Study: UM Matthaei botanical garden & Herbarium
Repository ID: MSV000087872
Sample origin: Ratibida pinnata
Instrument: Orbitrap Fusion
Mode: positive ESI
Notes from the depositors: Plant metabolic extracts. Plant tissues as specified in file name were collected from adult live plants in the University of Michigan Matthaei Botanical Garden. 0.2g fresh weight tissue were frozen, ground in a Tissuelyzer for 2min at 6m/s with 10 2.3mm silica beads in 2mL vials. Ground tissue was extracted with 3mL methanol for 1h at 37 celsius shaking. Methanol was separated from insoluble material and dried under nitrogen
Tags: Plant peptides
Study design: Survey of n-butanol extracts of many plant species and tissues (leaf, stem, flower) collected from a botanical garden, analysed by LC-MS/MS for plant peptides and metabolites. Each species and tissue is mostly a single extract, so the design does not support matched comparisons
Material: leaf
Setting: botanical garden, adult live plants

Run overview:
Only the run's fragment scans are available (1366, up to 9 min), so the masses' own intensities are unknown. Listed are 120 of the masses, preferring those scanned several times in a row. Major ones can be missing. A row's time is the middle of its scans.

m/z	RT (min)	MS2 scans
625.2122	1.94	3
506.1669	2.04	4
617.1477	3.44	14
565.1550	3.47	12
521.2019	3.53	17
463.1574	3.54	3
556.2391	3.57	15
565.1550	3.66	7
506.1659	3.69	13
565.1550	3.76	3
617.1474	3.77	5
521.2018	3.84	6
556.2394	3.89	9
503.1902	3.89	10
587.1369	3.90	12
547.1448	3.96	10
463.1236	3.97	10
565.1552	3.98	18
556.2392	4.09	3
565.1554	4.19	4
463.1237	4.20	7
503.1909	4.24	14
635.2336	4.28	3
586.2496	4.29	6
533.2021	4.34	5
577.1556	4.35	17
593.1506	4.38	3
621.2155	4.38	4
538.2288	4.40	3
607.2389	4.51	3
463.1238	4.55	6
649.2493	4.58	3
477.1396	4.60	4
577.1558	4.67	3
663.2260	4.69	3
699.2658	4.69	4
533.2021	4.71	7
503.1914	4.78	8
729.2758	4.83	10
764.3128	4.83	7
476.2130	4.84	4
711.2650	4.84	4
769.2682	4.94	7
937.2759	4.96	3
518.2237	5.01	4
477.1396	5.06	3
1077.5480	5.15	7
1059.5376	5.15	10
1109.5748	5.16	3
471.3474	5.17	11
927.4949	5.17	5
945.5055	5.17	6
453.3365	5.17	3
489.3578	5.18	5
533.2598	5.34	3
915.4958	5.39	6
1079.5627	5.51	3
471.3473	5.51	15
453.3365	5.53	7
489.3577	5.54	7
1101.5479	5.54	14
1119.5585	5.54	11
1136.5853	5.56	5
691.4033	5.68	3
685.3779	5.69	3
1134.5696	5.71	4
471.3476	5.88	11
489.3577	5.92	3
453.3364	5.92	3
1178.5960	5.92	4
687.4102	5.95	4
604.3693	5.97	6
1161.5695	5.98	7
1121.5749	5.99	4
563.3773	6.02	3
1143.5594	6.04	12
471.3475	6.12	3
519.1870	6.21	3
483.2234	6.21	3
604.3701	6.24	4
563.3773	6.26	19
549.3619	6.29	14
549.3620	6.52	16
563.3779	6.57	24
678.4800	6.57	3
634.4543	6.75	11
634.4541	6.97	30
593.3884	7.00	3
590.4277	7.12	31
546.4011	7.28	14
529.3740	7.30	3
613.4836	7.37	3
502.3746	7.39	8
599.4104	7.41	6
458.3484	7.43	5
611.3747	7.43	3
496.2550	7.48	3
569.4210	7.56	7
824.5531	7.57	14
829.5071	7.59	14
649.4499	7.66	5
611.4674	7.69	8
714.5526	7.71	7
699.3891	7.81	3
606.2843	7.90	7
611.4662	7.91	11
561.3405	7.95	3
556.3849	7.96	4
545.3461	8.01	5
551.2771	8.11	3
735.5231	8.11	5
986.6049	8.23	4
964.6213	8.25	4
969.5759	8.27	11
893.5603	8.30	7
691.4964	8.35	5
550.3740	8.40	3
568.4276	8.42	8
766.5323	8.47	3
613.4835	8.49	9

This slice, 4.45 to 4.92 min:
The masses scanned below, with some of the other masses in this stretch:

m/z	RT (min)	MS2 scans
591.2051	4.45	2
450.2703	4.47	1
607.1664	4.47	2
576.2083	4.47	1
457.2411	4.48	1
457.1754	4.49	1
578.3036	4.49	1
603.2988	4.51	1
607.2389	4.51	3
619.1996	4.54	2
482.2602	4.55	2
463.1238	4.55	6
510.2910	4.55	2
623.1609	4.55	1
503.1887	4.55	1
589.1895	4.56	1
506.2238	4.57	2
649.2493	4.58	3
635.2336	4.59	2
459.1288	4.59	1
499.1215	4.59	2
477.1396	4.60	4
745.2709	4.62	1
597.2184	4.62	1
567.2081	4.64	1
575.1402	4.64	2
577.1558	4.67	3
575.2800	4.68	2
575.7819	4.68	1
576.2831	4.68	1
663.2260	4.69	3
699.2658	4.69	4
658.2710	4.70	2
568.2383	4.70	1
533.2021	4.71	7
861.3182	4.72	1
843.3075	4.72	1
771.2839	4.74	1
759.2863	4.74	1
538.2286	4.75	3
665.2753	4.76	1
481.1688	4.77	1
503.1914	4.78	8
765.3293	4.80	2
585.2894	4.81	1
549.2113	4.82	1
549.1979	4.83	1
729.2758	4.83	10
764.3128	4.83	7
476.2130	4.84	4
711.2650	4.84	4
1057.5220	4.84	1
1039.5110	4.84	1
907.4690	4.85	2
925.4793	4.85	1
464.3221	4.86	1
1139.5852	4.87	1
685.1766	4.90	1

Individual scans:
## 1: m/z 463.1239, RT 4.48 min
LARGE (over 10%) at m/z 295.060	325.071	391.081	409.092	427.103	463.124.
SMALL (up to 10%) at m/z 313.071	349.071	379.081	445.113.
Ion formula C22H23O11+; adduct and structure open. Estimated probability 1.00.
Peaks: 295.060: C17H11O5+ | 313.071: C17H13O6+ | 325.071: C18H13O6+ | 349.071: C20H13O6+ | 379.081: C21H15O7+ | 391.081: C22H15O7+ | 409.092: C22H17O8+ | 427.103: C22H19O9+ | 445.113: C22H21O10+ | 463.124: C22H23O11+ (precursor)

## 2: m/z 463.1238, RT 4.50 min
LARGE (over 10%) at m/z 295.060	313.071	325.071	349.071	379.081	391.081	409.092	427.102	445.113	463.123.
Ion formula C22H23O11+; adduct and structure open. Estimated probability 1.00.
Peaks: 295.060: C17H11O5+ | 313.071: C17H13O6+ | 325.071: C18H13O6+ | 349.071: C20H13O6+ | 379.081: C21H15O7+ | 391.081: C22H15O7+ | 409.092: C22H17O8+ | 427.102: C22H19O9+ | 445.113: C22H21O10+ | 463.123: C22H23O11+ (precursor)

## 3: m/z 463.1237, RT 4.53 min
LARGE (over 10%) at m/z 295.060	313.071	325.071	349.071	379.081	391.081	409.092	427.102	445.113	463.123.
Ion formula C22H23O11+; adduct and structure open. Estimated probability 1.00.
Peaks: 295.060: C17H11O5+ | 313.071: C17H13O6+ | 325.071: C18H13O6+ | 349.071: C20H13O6+ | 379.081: C21H15O7+ | 391.081: C22H15O7+ | 409.092: C22H17O8+ | 427.102: C22H19O9+ | 445.113: C22H21O10+ | 463.123: C22H23O11+ (precursor)

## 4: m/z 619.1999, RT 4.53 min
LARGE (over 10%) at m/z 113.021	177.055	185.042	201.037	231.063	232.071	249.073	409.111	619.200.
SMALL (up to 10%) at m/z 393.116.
C28H36NaO14+; most likely C28H36O14 as [M+Na]+. No structure assigned. Estimated probability 0.98.
Peaks: 113.021: C3H6NaO3+ | 177.055: C10H9O3+ | 185.042: C6H10NaO5+ | 201.037: C6H10NaO6+ | 231.063: C11H12NaO4+ | 232.071: C11H13NaO4+• | 249.073: C11H14NaO5+ | 393.116: C17H22NaO9+ | 409.111: C17H22NaO10+ | 619.200: C28H36NaO14+ (precursor)

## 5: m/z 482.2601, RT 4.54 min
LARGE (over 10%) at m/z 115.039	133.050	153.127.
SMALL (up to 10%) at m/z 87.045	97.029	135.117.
C21H40NO11+; most likely C21H36O11 as [M+NH4]+. No structure assigned. Estimated probability 0.98.
Possible structures for C21H36O11 [M+NH4]+ (probability): 0.13 C=CC1(C)CCC(C(C)(C)OC2OC(COC3OCC(O)(CO)C3O)C(O)C(O)C2O)O1 | 0.04 CC1(C)C2CCC(O)(COC3OC(COC4OCC(O)(CO)C4O)C(O)C(O)C3O)C1C2 | 0.04 CC1(C)OC2(C)CCC1CC2OC1OC(COC2OCC(O)(CO)C2O)C(O)C(O)C1O | 0.04 Linalool oxide D 3-[apiosyl-(1->6)-glucoside], C=CC1(C)CCC(OC2OC(COC3OCC(O)(CO)C3O)C(O)C(O)C2O)C(C)(C)O1 | 0.75 other
Peaks: 87.045: C4H7O2+ | 97.029: C5H5O2+ | 115.039: C5H7O3+ | 133.050: C5H9O4+ | 135.117: C10H15+ | 153.127: C10H17O+

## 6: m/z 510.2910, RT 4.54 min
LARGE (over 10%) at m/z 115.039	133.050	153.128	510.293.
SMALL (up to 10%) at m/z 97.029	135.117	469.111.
Tentative composition C23H44NO11+. Estimated probability 0.61.
Peaks: 97.029: C5H5O2+ | 115.039: C5H7O3+ | 133.050: C5H9O4+ | 135.117: C10H15+ | 153.128: C10H17O+ | 510.293: C23H44NO11+ (precursor)

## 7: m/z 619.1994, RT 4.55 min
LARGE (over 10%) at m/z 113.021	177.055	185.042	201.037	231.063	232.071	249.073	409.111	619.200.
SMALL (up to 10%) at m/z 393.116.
C28H36NaO14+; most likely C28H36O14 as [M+Na]+. No structure assigned. Estimated probability 0.98.
Peaks: 113.021: C3H6NaO3+ | 177.055: C10H9O3+ | 185.042: C6H10NaO5+ | 201.037: C6H10NaO6+ | 231.063: C11H12NaO4+ | 232.071: C11H13NaO4+• | 249.073: C11H14NaO5+ | 393.116: C17H22NaO9+ | 409.111: C17H22NaO10+ | 619.200: C28H36NaO14+ (precursor)

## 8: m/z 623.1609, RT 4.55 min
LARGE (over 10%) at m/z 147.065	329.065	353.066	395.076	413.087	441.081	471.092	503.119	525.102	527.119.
C28H31O16+; most likely C28H30O16 as [M+H]+. No structure assigned. Estimated probability 0.98.
Peaks: 147.065: C6H11O4+ | 329.065: C17H13O7+ | 353.066: C19H13O7+ | 395.076: C21H15O8+ | 413.087: C21H17O9+ | 441.081: C22H17O10+ | 471.092: C23H19O11+ | 503.119: C24H23O12+ | 525.102: C26H21O12+ | 527.119: C26H23O12+

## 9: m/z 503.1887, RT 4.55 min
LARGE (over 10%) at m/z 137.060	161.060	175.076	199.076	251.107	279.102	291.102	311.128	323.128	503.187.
Comes out with scan 5, and the two masses fit one molecule, C21H36O11, as [M+NH4]+ there and [M+K]+ here. Going by this scan only: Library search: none. Formula: undetermined.

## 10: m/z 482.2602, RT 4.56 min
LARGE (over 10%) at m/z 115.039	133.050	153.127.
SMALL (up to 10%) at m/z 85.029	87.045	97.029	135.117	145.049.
C21H40NO11+; most likely C21H36O11 as [M+NH4]+. No structure assigned. Estimated probability 0.98.
Possible structures for C21H36O11 [M+NH4]+ (probability): 0.13 C=CC1(C)CCC(C(C)(C)OC2OC(COC3OCC(O)(CO)C3O)C(O)C(O)C2O)O1 | 0.04 CC1(C)C2CCC(O)(COC3OC(COC4OCC(O)(CO)C4O)C(O)C(O)C3O)C1C2 | 0.04 CC1(C)OC2(C)CCC1CC2OC1OC(COC2OCC(O)(CO)C2O)C(O)C(O)C1O | 0.04 Linalool oxide D 3-[apiosyl-(1->6)-glucoside], C=CC1(C)CCC(OC2OC(COC3OCC(O)(CO)C3O)C(O)C(O)C2O)C(C)(C)O1 | 0.75 other
Peaks: 87.045: C4H7O2+ | 97.029: C5H5O2+ | 115.039: C5H7O3+ | 133.050: C5H9O4+ | 135.117: C10H15+ | 153.127: C10H17O+

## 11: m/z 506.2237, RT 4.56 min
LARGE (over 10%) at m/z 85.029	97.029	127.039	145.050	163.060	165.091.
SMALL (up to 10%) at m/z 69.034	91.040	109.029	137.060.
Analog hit: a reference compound | C=CCc1ccc(OC2OC(COC3OC(CO)C(O)C(O)C3O)C(O)C(O)C2O)c(O)c1 | [M+NH4]+ | delta +14.0157 | +CH2. (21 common, 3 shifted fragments) Likely C22H32O12, observed as [M+NH4]+. Reads as one more CH2 (methylated form or homolog).
Peaks: 69.034: C4H5O+ | 85.029: C4H5O2+ | 91.040: C3H7O3+ | 97.029: C5H5O2+ | 109.029: C6H5O2+ | 127.039: C6H7O3+ | 137.060: C8H9O2+ | 145.050: C6H9O4+ | 163.060: C6H11O5+ | 165.091: C10H13O2+

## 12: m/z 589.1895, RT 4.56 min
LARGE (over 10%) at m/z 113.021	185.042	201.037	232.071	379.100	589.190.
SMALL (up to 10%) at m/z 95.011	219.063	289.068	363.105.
C27H34NaO13+; most likely C27H34O13 as [M+Na]+. No structure assigned. Estimated probability 0.86.
Peaks: 95.011: C3H4NaO2+ | 113.021: C3H6NaO3+ | 185.042: C6H10NaO5+ | 201.037: C6H10NaO6+ | 219.063: C10H12NaO4+ | 232.071: C11H13NaO4+• | 289.068: C13H14NaO6+ | 363.105: C16H20NaO8+ | 379.100: C16H20NaO9+ | 589.190: C27H34NaO13+ (precursor)

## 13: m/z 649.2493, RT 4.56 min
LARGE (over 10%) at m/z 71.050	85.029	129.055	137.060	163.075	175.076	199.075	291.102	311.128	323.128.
Ion formula C32H41O14+; adduct and structure open. Estimated probability 1.00.
Peaks: 71.050: C4H7O+ | 85.029: C4H5O2+ | 129.055: C6H9O3+ | 137.060: C8H9O2+ | 163.075: C10H11O2+ | 175.076: C11H11O2+ | 199.075: C13H11O2+ | 291.102: C19H15O3+ | 311.128: C19H19O4+ | 323.128: C20H19O4+

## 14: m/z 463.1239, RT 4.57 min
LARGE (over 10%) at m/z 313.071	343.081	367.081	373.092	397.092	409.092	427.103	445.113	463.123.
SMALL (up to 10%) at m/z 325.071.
Ion formula C22H23O11+; adduct and structure open. Estimated probability 1.00. Likely class: Flavonoids.
Peaks: 313.071: C17H13O6+ | 325.071: C18H13O6+ | 343.081: C18H15O7+ | 367.081: C20H15O7+ | 373.092: C19H17O8+ | 397.092: C21H17O8+ | 409.092: C22H17O8+ | 427.103: C22H19O9+ | 445.113: C22H21O10+ | 463.123: C22H23O11+ (precursor)

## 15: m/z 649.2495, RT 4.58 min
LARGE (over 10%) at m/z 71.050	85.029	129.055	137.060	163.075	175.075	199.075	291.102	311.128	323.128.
Ion formula C32H41O14+; adduct and structure open. Estimated probability 1.00.
Peaks: 71.050: C4H7O+ | 85.029: C4H5O2+ | 129.055: C6H9O3+ | 137.060: C8H9O2+ | 163.075: C10H11O2+ | 175.075: C11H11O2+ | 199.075: C13H11O2+ | 291.102: C19H15O3+ | 311.128: C19H19O4+ | 323.128: C20H19O4+

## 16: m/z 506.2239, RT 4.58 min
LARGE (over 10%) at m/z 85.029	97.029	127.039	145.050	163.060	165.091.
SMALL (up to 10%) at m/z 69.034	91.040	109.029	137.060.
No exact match. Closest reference: a known compound, C=CCc1ccc(OC2OC(COC3OC(CO)C(O)C(O)C3O)C(O)C(O)C2O)c(O)c1 ([M+NH4]+ 492.2076), shifted by +14.0157 (+CH2). 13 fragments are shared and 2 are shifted. So [M+NH4]+ of C22H32O12. Likely change: one more CH2 (methylated form or homolog). The scaffold is a hypothesis.
Peaks: 69.034: C4H5O+ | 85.029: C4H5O2+ | 91.040: C3H7O3+ | 97.029: C5H5O2+ | 109.029: C6H5O2+ | 127.039: C6H7O3+ | 137.060: C8H9O2+ | 145.050: C6H9O4+ | 163.060: C6H11O5+ | 165.091: C10H13O2+

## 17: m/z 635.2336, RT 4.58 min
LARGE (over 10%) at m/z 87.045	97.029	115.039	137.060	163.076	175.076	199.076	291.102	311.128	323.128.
Ion formula C31H39O14+; adduct and structure open. Estimated probability 1.00.
Peaks: 87.045: C4H7O2+ | 97.029: C5H5O2+ | 115.039: C5H7O3+ | 137.060: C8H9O2+ | 163.076: C10H11O2+ | 175.076: C11H11O2+ | 199.076: C13H11O2+ | 291.102: C19H15O3+ | 311.128: C19H19O4+ | 323.128: C20H19O4+

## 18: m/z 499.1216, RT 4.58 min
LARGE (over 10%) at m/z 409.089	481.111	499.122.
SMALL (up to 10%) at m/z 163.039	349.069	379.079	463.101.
C23H24NaO11+; most likely C23H24O11 as [M+Na]+. No structure assigned. Estimated probability 0.99.
Peaks: 163.039: C9H7O3+ | 349.069: C18H14NaO6+ | 379.079: C19H16NaO7+ | 409.089: C20H18NaO8+ | 481.111: C23H22NaO10+ | 499.122: C23H24NaO11+ (precursor)

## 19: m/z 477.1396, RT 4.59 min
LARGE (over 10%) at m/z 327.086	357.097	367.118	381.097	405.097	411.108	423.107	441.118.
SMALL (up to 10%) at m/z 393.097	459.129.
Elutes with scan 18, and together they fit one molecule, C23H24O11, as [M+Na]+ there and [M+H]+ here. That would make the ion C23H25O11+.
Peaks: 327.086: C18H15O6+ | 357.097: C19H17O7+ | 367.118: C21H19O6+ | 381.097: C21H17O7+ | 393.097: C22H17O7+ | 405.097: C23H17O7+ | 411.108: C22H19O8+ | 423.107: C23H19O8+ | 441.118: C23H21O9+ | 459.129: C23H23O10+

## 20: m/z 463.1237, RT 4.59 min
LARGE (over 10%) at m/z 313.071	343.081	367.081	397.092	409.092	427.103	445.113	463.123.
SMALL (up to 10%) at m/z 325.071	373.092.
Ion formula C22H23O11+; adduct and structure open. Estimated probability 1.00. Likely class: Flavonoids.
Peaks: 313.071: C17H13O6+ | 325.071: C18H13O6+ | 343.081: C18H15O7+ | 367.081: C20H15O7+ | 373.092: C19H17O8+ | 397.092: C21H17O8+ | 409.092: C22H17O8+ | 427.103: C22H19O9+ | 445.113: C22H21O10+ | 463.123: C22H23O11+ (precursor)

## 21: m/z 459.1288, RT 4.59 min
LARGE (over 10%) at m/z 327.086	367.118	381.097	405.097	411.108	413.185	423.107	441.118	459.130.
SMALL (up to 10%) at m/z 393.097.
Ion formula C23H23O10+; adduct and structure open. Estimated probability 1.00.
Peaks: 327.086: C18H15O6+ | 367.118: C21H19O6+ | 381.097: C21H17O7+ | 393.097: C22H17O7+ | 405.097: C23H17O7+ | 411.108: C22H19O8+ | 423.107: C23H19O8+ | 441.118: C23H21O9+ | 459.130: C23H23O10+ (precursor)

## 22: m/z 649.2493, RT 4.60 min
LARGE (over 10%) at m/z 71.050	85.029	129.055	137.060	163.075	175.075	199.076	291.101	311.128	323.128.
Ion formula C32H41O14+; adduct and structure open. Estimated probability 1.00.
Peaks: 71.050: C4H7O+ | 85.029: C4H5O2+ | 129.055: C6H9O3+ | 137.060: C8H9O2+ | 163.075: C10H11O2+ | 175.075: C11H11O2+ | 199.076: C13H11O2+ | 291.101: C19H15O3+ | 311.128: C19H19O4+ | 323.128: C20H19O4+

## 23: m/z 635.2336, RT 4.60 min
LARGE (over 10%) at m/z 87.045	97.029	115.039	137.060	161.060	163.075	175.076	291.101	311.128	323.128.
Ion formula C31H39O14+; adduct and structure open. Estimated probability 1.00.
Peaks: 87.045: C4H7O2+ | 97.029: C5H5O2+ | 115.039: C5H7O3+ | 137.060: C8H9O2+ | 161.060: C10H9O2+ | 163.075: C10H11O2+ | 175.076: C11H11O2+ | 291.101: C19H15O3+ | 311.128: C19H19O4+ | 323.128: C20H19O4+

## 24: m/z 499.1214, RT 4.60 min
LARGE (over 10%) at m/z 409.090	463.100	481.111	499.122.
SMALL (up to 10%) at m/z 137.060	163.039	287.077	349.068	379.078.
C23H24NaO11+; most likely C23H24O11 as [M+Na]+. No structure assigned. Estimated probability 0.99.
Peaks: 137.060: C8H9O2+ | 163.039: C9H7O3+ | 349.068: C18H14NaO6+ | 379.078: C19H16NaO7+ | 409.090: C20H18NaO8+ | 481.111: C23H22NaO10+ | 499.122: C23H24NaO11+ (precursor)

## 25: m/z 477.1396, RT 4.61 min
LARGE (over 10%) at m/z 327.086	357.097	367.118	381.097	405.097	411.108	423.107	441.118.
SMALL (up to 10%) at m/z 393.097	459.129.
Appears at about the same time as scan 18, and together they fit one molecule, C23H24O11, as [M+Na]+ there and [M+H]+ here. That would make the ion C23H25O11+.
Peaks: 327.086: C18H15O6+ | 357.097: C19H17O7+ | 367.118: C21H19O6+ | 381.097: C21H17O7+ | 393.097: C22H17O7+ | 405.097: C23H17O7+ | 411.108: C22H19O8+ | 423.107: C23H19O8+ | 441.118: C23H21O9+ | 459.129: C23H23O10+

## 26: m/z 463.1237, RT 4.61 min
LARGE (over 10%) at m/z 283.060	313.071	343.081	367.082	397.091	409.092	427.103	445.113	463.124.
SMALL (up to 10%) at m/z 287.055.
Ion formula C22H23O11+; adduct and structure open. Estimated probability 1.00. Likely class: Flavonoids.
Peaks: 283.060: C16H11O5+ | 287.055: C15H11O6+ | 313.071: C17H13O6+ | 343.081: C18H15O7+ | 367.082: C20H15O7+ | 397.091: C21H17O8+ | 409.092: C22H17O8+ | 427.103: C22H19O9+ | 445.113: C22H21O10+ | 463.124: C22H23O11+ (precursor)

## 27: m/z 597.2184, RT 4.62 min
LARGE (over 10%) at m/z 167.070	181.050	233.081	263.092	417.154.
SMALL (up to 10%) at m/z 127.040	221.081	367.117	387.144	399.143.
[M+H]+ of C28H36O14; a weak lead is COc1cc(C(=O)C2COC(c3cc(OC)c(OC4OC(CO)C(O)C(O)C4O)c(OC)c3)C2CO)cc(OC)c1O or something close to it. Estimated probability 0.52. Likely class: Lignan glycosides.
Peaks: 127.040: C6H7O3+ | 167.070: C9H11O3+ | 181.050: C9H9O4+ | 221.081: C12H13O4+ | 233.081: C13H13O4+ | 263.092: C14H15O5+ | 387.144: C21H23O7+ | 399.143: C22H23O7+ | 417.154: C22H25O8+

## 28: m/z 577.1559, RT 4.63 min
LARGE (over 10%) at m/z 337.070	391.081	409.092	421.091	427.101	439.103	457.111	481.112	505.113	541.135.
Ion formula C27H29O14+; adduct and structure open. Estimated probability 1.00.
Possible structures for C27H30O15 [M+H-H2O]+ (probability): 0.20 Vicenin 2, O=c1cc(-c2ccc(O)cc2)oc2c(C3OC(CO)C(O)C(O)C3O)c(O)c(C3OC(CO)C(O)C(O)C3O)c(O)c12 | 0.06 O=c1c(-c2ccc(O)cc2)coc2c(C3OC(CO)C(O)C(O)C3O)c(O)c(C3OC(CO)C(O)C(O)C3O)c(O)c12 | 0.74 other
Peaks: 337.070: C19H13O6+ | 409.092: C22H17O8+ | 439.103: C23H19O9+ | 481.112: C25H21O10+ | 505.113: C27H21O10+ | 541.135: C27H25O12+

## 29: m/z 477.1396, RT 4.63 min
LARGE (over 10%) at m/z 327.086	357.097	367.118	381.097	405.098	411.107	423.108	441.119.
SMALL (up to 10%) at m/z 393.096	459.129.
Appears at about the same time as scan 18, and the two masses fit one molecule, C23H24O11, as [M+Na]+ there and [M+H]+ here. The ion is then C23H25O11+.
Peaks: 327.086: C18H15O6+ | 357.097: C19H17O7+ | 367.118: C21H19O6+ | 381.097: C21H17O7+ | 393.096: C22H17O7+ | 405.098: C23H17O7+ | 411.107: C22H19O8+ | 423.108: C23H19O8+ | 441.119: C23H21O9+ | 459.129: C23H23O10+

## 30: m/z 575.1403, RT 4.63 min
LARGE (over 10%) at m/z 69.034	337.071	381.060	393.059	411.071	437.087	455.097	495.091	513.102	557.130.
C27H27O14+; most likely C27H26O14 as [M+H]+. No structure assigned. Estimated probability 0.83. Likely class: Flavonoids.
Peaks: 69.034: C4H5O+ | 337.071: C19H13O6+ | 381.060: C20H13O8+ | 411.071: C21H15O9+ | 437.087: C23H17O9+ | 455.097: C23H19O10+ | 495.091: C25H19O11+ | 513.102: C25H21O12+ | 557.130: C27H25O13+

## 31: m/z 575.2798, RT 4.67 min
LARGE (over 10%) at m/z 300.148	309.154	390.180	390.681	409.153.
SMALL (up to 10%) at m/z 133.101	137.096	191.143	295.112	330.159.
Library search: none. Formula: undetermined. Small ions: 137.096 C9H13O+, 133.101 C10H13+.

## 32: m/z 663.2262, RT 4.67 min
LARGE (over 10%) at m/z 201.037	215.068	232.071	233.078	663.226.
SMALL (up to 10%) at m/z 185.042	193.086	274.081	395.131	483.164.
C30H40NaO15+; most likely C30H40O15 as [M+Na]+. No structure assigned. Estimated probability 0.99.
Peaks: 185.042: C6H10NaO5+ | 193.086: C11H13O3+ | 201.037: C6H10NaO6+ | 215.068: C11H12NaO3+ | 232.071: C11H13NaO4+• | 233.078: C11H14NaO4+ | 395.131: C17H24NaO9+ | 483.164: C24H28NaO9+ | 663.226: C30H40NaO15+ (precursor)

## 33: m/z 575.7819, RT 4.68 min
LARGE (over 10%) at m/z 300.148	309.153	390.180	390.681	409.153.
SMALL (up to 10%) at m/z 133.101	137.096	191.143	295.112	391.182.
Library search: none. Formula: undetermined. Small ions: 137.096 C9H13O+, 133.101 C10H13+.

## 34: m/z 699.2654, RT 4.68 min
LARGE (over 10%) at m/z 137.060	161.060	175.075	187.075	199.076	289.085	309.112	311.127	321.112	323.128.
C36H43O14+; most likely C36H42O14 as [M+H]+. No structure assigned. Estimated probability 0.78.
Peaks: 137.060: C8H9O2+ | 161.060: C10H9O2+ | 175.075: C11H11O2+ | 187.075: C12H11O2+ | 199.076: C13H11O2+ | 289.085: C19H13O3+ | 309.112: C19H17O4+ | 311.127: C19H19O4+ | 321.112: C20H17O4+ | 323.128: C20H19O4+

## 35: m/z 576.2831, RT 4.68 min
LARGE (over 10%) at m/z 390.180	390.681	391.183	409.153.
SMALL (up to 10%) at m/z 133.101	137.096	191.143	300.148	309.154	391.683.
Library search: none. Formula: undetermined. Small ions: 137.096 C9H13O+, 133.101 C10H13+.

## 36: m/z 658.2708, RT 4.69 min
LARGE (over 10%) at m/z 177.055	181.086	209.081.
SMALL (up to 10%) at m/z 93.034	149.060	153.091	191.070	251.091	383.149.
Appears at about the same time as scan 32, and together they fit one molecule, C30H40O15, as [M+Na]+ there and [M+NH4]+ here. That would make the ion C30H44NO15+.
Peaks: 93.034: C6H5O+ | 149.060: C9H9O2+ | 153.091: C9H13O2+ | 177.055: C10H9O3+ | 181.086: C10H13O3+ | 209.081: C11H13O4+ | 251.091: C13H15O5+

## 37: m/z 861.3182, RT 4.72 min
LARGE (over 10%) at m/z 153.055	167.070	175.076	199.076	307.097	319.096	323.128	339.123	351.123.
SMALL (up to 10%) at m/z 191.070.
C41H50N4NaO15+; most likely C41H50N4O15 as [M+Na]+. No structure assigned. This ion alone may not settle the call. Estimated probability 0.77.
Peaks: 153.055: C8H9O3+ | 167.070: C9H11O3+ | 175.076: C11H11O2+ | 191.070: C11H11O3+ | 199.076: C13H11O2+

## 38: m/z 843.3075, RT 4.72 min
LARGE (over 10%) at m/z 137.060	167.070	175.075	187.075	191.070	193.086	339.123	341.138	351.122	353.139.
Tentative composition C41H48N4NaO14+. This ion alone may not settle the call. Estimated probability 0.69.
Peaks: 137.060: C8H9O2+ | 167.070: C9H11O3+ | 175.075: C11H11O2+ | 187.075: C12H11O2+ | 191.070: C11H11O3+ | 193.086: C11H13O3+

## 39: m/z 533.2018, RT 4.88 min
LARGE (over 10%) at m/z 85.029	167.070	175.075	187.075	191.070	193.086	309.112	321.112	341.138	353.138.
[M+H-H2O]+ of C27H34O12; a weak lead is COc1cc(C2Oc3c(OC)cc(C=CCO)cc3C2COC2OC(CO)C(O)C(O)C2O)cc(OC)c1O or something close to it. Estimated probability 0.52. Likely class: 2-arylbenzofuran flavonoids.
Peaks: 85.029: C4H5O2+ | 167.070: C9H11O3+ | 175.075: C11H11O2+ | 187.075: C12H11O2+ | 191.070: C11H11O3+ | 193.086: C11H13O3+ | 309.112: C19H17O4+ | 321.112: C20H17O4+ | 341.138: C20H21O5+ | 353.138: C21H21O5+

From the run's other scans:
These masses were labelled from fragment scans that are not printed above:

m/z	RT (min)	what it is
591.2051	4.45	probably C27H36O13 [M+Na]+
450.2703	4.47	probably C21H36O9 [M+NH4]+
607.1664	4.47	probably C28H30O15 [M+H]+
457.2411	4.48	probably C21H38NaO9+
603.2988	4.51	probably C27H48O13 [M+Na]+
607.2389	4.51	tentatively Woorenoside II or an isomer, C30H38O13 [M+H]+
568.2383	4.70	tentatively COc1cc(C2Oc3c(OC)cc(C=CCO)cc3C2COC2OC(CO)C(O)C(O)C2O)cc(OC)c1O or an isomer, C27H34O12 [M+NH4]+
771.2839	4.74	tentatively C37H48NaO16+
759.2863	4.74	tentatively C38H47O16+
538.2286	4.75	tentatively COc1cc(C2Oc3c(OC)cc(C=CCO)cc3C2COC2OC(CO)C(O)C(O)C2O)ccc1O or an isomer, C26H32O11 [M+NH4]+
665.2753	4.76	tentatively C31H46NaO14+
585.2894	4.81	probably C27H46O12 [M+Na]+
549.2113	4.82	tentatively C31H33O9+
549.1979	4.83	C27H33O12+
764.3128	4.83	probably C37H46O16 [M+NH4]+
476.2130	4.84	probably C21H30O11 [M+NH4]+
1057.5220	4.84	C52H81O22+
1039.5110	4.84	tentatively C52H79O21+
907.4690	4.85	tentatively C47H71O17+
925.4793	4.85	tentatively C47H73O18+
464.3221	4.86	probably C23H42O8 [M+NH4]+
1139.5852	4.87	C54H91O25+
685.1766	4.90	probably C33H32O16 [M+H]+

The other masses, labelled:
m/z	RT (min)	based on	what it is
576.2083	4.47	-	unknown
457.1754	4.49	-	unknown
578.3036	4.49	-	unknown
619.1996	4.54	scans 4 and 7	probably C28H36O14 [M+Na]+
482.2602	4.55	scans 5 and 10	probably C21H36O11 [M+NH4]+
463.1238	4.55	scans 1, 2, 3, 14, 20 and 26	C22H23O11+
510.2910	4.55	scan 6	tentatively C23H44NO11+
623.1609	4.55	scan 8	probably C28H30O16 [M+H]+
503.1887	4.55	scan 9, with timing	probably [M+K]+ of the molecule that gives 482.2602 (C21H36O11)
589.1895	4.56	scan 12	probably C27H34O13 [M+Na]+
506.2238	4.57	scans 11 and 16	probably C22H32O12 [M+NH4]+
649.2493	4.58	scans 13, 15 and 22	C32H41O14+
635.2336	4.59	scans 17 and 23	C31H39O14+
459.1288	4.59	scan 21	C23H23O10+
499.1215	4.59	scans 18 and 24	probably C23H24O11 [M+Na]+
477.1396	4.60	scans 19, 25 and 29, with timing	probably [M+H]+ of the molecule that gives 499.1215 (C23H24O11)
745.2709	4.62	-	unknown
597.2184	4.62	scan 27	tentatively COc1cc(C(=O)C2COC(c3cc(OC)c(OC4OC(CO)C(O)C(O)C4O)c(OC)c3)C2CO)cc(OC)c1O or an isomer, C28H36O14 [M+H]+
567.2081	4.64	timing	probably [M+H]+ of the molecule that gives 589.1895 (C27H34O13)
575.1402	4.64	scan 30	probably C27H26O14 [M+H]+
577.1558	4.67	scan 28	C27H29O14+
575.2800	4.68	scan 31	unknown
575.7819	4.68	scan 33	unknown
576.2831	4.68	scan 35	unknown
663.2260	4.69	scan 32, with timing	probably [M+Na]+ of the molecule that gives 658.2710 (C30H40O15)
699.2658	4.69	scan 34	probably C36H42O14 [M+H]+
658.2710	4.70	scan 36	probably C30H40O15 [M+NH4]+
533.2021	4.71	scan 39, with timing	probably [M+H-H2O]+ of the molecule that gives 568.2383 (C27H34O12)
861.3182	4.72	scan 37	probably C41H50N4O15 [M+Na]+
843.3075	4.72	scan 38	tentatively C41H48N4NaO14+
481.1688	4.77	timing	probably [M+Na]+ of the molecule that gives 476.2130 (C21H30O11)
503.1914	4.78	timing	probably [M+H-H2O]+ of the molecule that gives 538.2286 (C26H32O11)
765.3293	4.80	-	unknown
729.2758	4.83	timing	probably [M+H-H2O]+ of the molecule that gives 764.3128 (C37H46O16)
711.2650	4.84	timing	probably [M+H-2H2O]+ of the molecule that gives 764.3128 (C37H46O16)

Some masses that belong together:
- At 4.55 min, 2 masses probably come from one molecule, C21H36O11: 482.2602 [M+NH4]+ and 503.1887 [M+K]+.
- At 4.56 min, 2 masses probably come from one molecule, C27H34O13: 589.1895 [M+Na]+ and 567.2081 [M+H]+.
- At 4.59 min, 2 masses probably come from one molecule, C23H24O11: 499.1215 [M+Na]+ and 477.1396 [M+H]+.
- At 4.70 min, 2 masses probably come from one molecule, C30H40O15: 658.2710 [M+NH4]+ and 663.2260 [M+Na]+.
- At 4.70 min, 2 masses probably come from one molecule, tentatively COc1cc(C2Oc3c(OC)cc(C=CCO)cc3C2COC2OC(CO)C(O)C(O)C2O)cc(OC)c1O or an isomer (C27H34O12): 568.2383 [M+NH4]+ and 533.2021 [M+H-H2O]+.
- At 4.75 min, 2 masses probably come from one molecule, tentatively COc1cc(C2Oc3c(OC)cc(C=CCO)cc3C2COC2OC(CO)C(O)C(O)C2O)ccc1O or an isomer (C26H32O11): 538.2286 [M+NH4]+ and 503.1914 [M+H-H2O]+.
- At 4.83 min, 3 masses probably come from one molecule, C37H46O16: 764.3128 [M+NH4]+, 729.2758 [M+H-H2O]+ and 711.2650 [M+H-2H2O]+.
- At 4.84 min, 2 masses probably come from one molecule, C21H30O11: 476.2130 [M+NH4]+ and 481.1688 [M+Na]+.